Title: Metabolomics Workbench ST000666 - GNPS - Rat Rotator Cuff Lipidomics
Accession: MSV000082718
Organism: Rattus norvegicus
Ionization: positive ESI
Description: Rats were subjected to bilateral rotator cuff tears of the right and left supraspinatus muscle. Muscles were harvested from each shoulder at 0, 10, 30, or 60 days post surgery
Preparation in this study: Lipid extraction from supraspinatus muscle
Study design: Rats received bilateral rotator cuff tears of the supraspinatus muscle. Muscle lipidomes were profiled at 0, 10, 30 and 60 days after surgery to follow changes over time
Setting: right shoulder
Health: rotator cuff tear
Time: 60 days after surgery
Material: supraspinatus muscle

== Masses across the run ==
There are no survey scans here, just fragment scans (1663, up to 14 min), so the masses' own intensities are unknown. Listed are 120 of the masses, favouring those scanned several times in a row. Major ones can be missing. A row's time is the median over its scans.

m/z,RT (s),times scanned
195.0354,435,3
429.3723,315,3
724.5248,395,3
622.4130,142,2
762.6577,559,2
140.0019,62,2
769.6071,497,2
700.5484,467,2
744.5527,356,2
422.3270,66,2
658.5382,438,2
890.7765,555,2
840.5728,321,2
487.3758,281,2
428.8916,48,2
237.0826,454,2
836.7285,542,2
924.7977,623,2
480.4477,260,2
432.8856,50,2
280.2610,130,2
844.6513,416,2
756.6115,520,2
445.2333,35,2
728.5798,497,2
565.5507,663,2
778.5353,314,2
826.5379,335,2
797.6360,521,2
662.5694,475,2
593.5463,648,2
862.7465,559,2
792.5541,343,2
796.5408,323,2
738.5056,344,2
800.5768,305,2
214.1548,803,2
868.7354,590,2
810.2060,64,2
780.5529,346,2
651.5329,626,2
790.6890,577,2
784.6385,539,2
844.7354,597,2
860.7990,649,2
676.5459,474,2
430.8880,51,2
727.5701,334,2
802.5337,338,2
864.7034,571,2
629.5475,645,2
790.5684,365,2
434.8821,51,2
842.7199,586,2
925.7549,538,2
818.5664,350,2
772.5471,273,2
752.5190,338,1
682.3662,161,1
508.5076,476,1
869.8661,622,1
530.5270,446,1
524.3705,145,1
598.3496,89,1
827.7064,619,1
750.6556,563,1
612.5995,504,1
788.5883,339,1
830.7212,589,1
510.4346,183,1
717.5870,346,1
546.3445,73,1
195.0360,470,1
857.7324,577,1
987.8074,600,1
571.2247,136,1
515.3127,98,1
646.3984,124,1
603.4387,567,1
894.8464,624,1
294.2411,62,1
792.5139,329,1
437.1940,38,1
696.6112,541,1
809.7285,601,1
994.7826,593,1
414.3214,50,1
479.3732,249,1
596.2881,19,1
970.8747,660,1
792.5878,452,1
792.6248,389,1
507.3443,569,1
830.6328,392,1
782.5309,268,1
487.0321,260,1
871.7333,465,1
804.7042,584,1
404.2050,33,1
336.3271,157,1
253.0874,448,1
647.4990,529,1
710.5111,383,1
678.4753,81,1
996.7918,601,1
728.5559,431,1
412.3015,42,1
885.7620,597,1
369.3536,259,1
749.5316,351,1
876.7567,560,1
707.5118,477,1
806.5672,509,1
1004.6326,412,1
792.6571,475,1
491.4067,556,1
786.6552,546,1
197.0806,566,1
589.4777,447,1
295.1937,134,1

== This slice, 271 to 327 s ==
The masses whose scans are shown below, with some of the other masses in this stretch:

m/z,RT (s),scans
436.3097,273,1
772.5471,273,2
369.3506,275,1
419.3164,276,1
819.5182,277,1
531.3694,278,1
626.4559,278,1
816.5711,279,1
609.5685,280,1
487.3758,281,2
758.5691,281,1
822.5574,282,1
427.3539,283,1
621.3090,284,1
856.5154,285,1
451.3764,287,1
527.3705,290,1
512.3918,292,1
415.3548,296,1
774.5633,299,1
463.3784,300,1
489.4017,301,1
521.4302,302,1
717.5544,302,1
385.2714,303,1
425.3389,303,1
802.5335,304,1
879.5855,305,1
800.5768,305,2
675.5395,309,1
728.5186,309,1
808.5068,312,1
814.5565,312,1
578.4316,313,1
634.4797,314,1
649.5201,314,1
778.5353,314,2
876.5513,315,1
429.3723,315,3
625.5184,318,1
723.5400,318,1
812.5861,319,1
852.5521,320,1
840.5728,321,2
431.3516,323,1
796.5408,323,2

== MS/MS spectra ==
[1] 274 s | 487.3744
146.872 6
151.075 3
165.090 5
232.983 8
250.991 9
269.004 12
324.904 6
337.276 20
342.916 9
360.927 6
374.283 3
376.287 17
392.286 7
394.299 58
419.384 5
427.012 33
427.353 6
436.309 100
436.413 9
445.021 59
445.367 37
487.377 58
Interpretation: Tentative composition C31H51O4+. This scan alone may not settle the call. Much of the strong signal is not assigned to this ion.

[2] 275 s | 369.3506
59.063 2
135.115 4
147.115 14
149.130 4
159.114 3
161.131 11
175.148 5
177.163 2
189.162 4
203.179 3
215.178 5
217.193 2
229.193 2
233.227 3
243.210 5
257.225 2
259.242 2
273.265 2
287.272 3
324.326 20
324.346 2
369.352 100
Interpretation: The ion is C27H45+. This scan alone may not settle the call.

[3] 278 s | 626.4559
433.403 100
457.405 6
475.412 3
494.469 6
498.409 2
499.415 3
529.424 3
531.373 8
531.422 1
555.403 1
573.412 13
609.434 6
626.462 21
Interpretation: Ion C35H64NO8+, likely [M+NH4]+ of C35H60O8; structure open. (p = 0.82).
Ranked candidates for C35H60O8 [M+NH4]+:
- 14% CCCCCCCCCCCCCCCCCCCCCCCc1cc(O)cc(OC2OC(C(=O)O)C(O)C(O)C2O)c1 (in silico)
- 3% CCCCCCCCCCCCCCCCCCCCCc1cc(OC)c(C)c(OC2OC(C(=O)O)C(O)C(O)C2O)c1 (in silico)
- 83% not listed
Annotated peaks:
- 433.403 = C29H53O2+
- 457.405 = C31H53O2+
- 573.412 = C35H57O6+
- 609.434 = C35H61O8+
- 626.462 = precursor

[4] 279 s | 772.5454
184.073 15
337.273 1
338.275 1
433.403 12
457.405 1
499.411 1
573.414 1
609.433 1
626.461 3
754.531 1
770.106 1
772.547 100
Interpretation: Probably PC 34:3;O, C42H78NO9P, as [M+H]+. (p = 0.72).
Annotated peaks:
- 184.073 = C5H15NO4P+
- 337.273 = C21H37O3+
- 433.403 = C29H53O2+
- 457.405 = C31H53O2+
- 772.547 = precursor

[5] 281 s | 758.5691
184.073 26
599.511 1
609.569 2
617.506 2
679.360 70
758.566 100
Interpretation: Tentative composition C42H81NO8P+.

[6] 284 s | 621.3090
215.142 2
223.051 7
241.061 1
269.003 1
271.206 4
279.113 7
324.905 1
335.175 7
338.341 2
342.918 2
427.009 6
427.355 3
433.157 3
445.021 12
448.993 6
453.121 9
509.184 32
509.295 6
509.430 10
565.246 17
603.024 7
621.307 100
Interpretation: Ion C33H51O7P2+, likely [M+H]+ of C33H50O7P2; structure open. This scan alone may not settle the call. (p = 0.88).
Ranked candidates for C33H50O7P2 [M+H]+:
- 29% CC(C)(C)c1ccc(OP2OCC3(CO2)COP(=O)(Oc2ccc(C(C)(C)C)cc2C(C)(C)C)OC3)c(C(C)(C)C)c1
- 3% CC(C)(C)c1ccc(OP2(=O)OCC3(CO2)COP(=O)(c2ccc(C(C)(C)C)cc2C(C)(C)C)OC3)c(C(C)(C)C)c1 (in silico)
- 68% not listed
Annotated peaks:
- 215.142 = C15H19O+
- 223.051 = C11H12O3P+
- 241.061 = C11H14O4P+
- 271.206 = C19H27O+
- 427.355 = C29H47O2+
- 453.121 = C21H27O7P2+
- 509.184 = C25H35O7P2+
- 509.295 = C28H47O4P2+
- 565.246 = C29H43O7P2+
- 621.307 = precursor

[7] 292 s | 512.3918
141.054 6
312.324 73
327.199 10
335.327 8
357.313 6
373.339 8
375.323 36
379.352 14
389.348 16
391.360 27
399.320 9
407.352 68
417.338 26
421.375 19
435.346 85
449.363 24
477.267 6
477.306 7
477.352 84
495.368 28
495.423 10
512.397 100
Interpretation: Tentative composition C29H54NO6+.

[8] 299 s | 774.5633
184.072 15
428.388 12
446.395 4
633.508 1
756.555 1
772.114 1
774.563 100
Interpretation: A weak lead: PC 34:2;O, C42H80NO9P, [M+H]+. (p = 0.60).
Annotated peaks:
- 184.072 = C5H15NO4P+
- 428.388 = C29H50NO+
- 756.555 = C42H79NO8P+
- 774.563 = precursor

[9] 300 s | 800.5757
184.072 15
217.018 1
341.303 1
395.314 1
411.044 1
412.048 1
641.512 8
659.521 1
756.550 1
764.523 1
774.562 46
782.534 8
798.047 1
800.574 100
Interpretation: Tentative composition C44H83NO9P+. This scan alone may not settle the call. (p = 0.65).
Annotated peaks:
- 184.072 = C5H15NO4P+
- 774.562 = C42H81NO9P+
- 800.574 = precursor

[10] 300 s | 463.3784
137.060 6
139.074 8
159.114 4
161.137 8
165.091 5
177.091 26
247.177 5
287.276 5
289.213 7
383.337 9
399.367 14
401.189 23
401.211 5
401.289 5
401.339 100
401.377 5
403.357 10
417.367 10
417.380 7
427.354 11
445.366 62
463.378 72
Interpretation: Tentative composition C29H51O4+. (p = 0.55).
Ranked candidates for C29H50O4 [M+H]+:
- 15% Alpha-Tocospiro A, CC(=O)C1(O)C(C)=C(C)C(=O)C12CCC(C)(CCCC(C)CCCC(C)CCCC(C)C)O2
- 4% CC(=O)C12OC(C)(CCCC(C)CCCC(C)CCCC(C)C)CCC1(O)C(=O)C(C)=C2C
- 3% CC1=C(C)C2(OO)OC(C)(CCCC(C)CCCC(C)CCCC(C)C)CCC2=C(C)C1=O
- 78% not listed
Annotated peaks:
- 137.060 = C8H9O2+
- 165.091 = C10H13O2+
- 177.091 = C11H13O2+
- 401.339 = C27H45O2+
- 401.377 = C28H49O+
- 403.357 = C27H47O2+
- 445.366 = C29H49O3+
- 463.378 = precursor

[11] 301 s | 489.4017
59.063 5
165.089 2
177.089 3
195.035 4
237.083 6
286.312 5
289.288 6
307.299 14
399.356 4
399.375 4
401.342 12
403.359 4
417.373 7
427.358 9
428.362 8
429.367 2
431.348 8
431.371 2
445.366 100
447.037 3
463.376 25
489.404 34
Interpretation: Tentative formulas, best first: C30H53N2O3+, score 0.29. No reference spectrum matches.

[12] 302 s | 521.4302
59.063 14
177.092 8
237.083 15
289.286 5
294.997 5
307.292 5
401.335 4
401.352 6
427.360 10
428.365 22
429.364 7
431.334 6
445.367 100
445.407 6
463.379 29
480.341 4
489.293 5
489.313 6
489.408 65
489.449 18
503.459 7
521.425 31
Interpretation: Tentative composition C31H57N2O4+. Another ion of the same compound would help confirm this. (p = 0.79).
Annotated peaks:
- 289.286 = C16H37N2O2+
- 401.352 = C26H45N2O+
- 428.365 = C29H48O2+•
- 445.367 = C29H49O3+
- 463.379 = C29H51O4+
- 521.425 = precursor

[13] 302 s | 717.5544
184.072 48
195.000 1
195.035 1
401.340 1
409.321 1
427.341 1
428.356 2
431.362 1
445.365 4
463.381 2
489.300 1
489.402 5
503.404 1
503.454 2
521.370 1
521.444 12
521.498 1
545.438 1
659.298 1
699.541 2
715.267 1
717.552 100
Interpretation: Tentative formulas, best first: C39H78N2O7P+, score 0.48. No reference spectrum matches.

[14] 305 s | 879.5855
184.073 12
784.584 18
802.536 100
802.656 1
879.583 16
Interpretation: Tentative composition C48H84N2O10P+. Another ion of the same compound would help confirm this. (p = 0.54).
Annotated peaks:
- 184.073 = C5H15NO4P+
- 802.536 = C46H77NO8P+
- 879.583 = precursor

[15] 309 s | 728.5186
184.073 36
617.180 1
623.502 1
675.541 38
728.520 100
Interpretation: Tentative composition C40H75NO8P+.

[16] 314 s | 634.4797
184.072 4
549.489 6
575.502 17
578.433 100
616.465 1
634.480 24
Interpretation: Tentative composition C34H69NO7P+.

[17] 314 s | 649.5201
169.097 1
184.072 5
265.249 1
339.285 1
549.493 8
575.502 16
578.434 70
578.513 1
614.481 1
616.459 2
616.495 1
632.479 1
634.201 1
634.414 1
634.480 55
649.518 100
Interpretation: Tentative composition C43H69O4+. This scan alone may not settle the call.

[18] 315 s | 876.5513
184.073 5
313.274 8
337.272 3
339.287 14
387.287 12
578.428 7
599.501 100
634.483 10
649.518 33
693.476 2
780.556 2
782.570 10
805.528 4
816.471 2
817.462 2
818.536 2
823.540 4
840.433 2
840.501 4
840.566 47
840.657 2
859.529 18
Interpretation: Lipid: PI 36:4 (C45H79O13P, [M+NH4]+). Only the total of carbons and double bonds is known.
Annotated peaks:
- 313.274 = C19H37O3+
- 387.287 = C25H39O3+
- 578.428 = C30H60NO9+
- 599.501 = C39H67O4+
- 634.483 = C34H69NO7P+
- 859.529 = C45H80O13P+

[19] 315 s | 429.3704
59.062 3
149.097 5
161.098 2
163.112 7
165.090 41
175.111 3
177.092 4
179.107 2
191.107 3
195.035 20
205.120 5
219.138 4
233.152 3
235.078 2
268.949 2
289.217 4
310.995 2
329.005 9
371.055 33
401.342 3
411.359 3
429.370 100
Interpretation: Ion C29H49O2+, likely [M+H]+ of C29H48O2; structure open.

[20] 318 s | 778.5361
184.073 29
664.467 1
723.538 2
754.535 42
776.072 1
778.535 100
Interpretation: [M+H]+ of PC 36:6, C44H76NO8P (rule-based lipid annotation).
Annotated peaks:
- 184.073 = C5H15NO4P+
- 778.535 = precursor

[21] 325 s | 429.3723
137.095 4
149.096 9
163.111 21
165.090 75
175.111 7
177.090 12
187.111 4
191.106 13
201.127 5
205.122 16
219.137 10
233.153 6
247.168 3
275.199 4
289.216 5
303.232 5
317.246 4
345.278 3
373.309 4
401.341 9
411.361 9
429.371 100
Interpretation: The ion is C29H49O2+. (p = 0.99). Class: Prenol lipids.
Annotated peaks:
- 137.095 = C9H13O+
- 149.096 = C10H13O+
- 163.111 = C11H15O+
- 165.090 = C10H13O2+
- 175.111 = C12H15O+
- 177.090 = C11H13O2+
- 187.111 = C13H15O+
- 191.106 = C12H15O2+
- 201.127 = C14H17O+
- 205.122 = C13H17O2+
- 219.137 = C14H19O2+
- 233.153 = C15H21O2+
- 247.168 = C16H23O2+
- 275.199 = C18H27O2+
- 289.216 = C19H29O2+
- 303.232 = C20H31O2+
- 317.246 = C21H33O2+
- 345.278 = C23H37O2+
- 373.309 = C25H41O2+
- 401.341 = C27H45O2+
- 411.361 = C29H47O+
- 429.371 = precursor

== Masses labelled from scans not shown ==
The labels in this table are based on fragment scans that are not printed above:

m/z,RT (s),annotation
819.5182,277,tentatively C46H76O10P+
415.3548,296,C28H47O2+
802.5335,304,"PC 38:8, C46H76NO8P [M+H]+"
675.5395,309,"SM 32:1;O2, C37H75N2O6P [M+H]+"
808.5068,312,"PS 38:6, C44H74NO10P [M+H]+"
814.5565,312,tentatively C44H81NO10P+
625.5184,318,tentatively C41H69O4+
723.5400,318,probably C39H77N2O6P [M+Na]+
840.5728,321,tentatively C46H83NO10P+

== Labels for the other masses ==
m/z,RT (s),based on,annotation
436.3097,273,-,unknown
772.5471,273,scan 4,"likely PC 34:3;O, C42H78NO9P [M+H]+"
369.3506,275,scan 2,probably C27H45+
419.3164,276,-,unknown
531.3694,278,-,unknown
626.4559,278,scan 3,probably C35H60O8 [M+NH4]+
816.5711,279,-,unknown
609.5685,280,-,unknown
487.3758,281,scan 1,tentatively C31H51O4+ (the spectrum may be mixed)
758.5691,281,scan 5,tentatively C42H81NO8P+
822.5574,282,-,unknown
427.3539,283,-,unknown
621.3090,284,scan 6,probably C33H50O7P2 [M+H]+
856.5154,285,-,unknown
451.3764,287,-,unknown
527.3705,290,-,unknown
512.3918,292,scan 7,tentatively C29H54NO6+
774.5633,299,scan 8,"tentatively PC 34:2;O, C42H80NO9P [M+H]+"
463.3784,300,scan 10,tentatively C29H51O4+
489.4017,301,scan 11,unknown
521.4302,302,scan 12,tentatively C31H57N2O4+
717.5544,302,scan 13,unknown
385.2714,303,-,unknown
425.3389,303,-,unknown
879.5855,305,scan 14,tentatively C48H84N2O10P+
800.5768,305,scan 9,tentatively C44H83NO9P+
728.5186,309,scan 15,tentatively C40H75NO8P+
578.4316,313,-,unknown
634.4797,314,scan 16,tentatively C34H69NO7P+
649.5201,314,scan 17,tentatively C43H69O4+
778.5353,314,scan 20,"PC 36:6, C44H76NO8P [M+H]+"
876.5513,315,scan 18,"PI 36:4, C45H79O13P [M+NH4]+"
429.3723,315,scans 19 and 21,probably C29H48O2 [M+H]+
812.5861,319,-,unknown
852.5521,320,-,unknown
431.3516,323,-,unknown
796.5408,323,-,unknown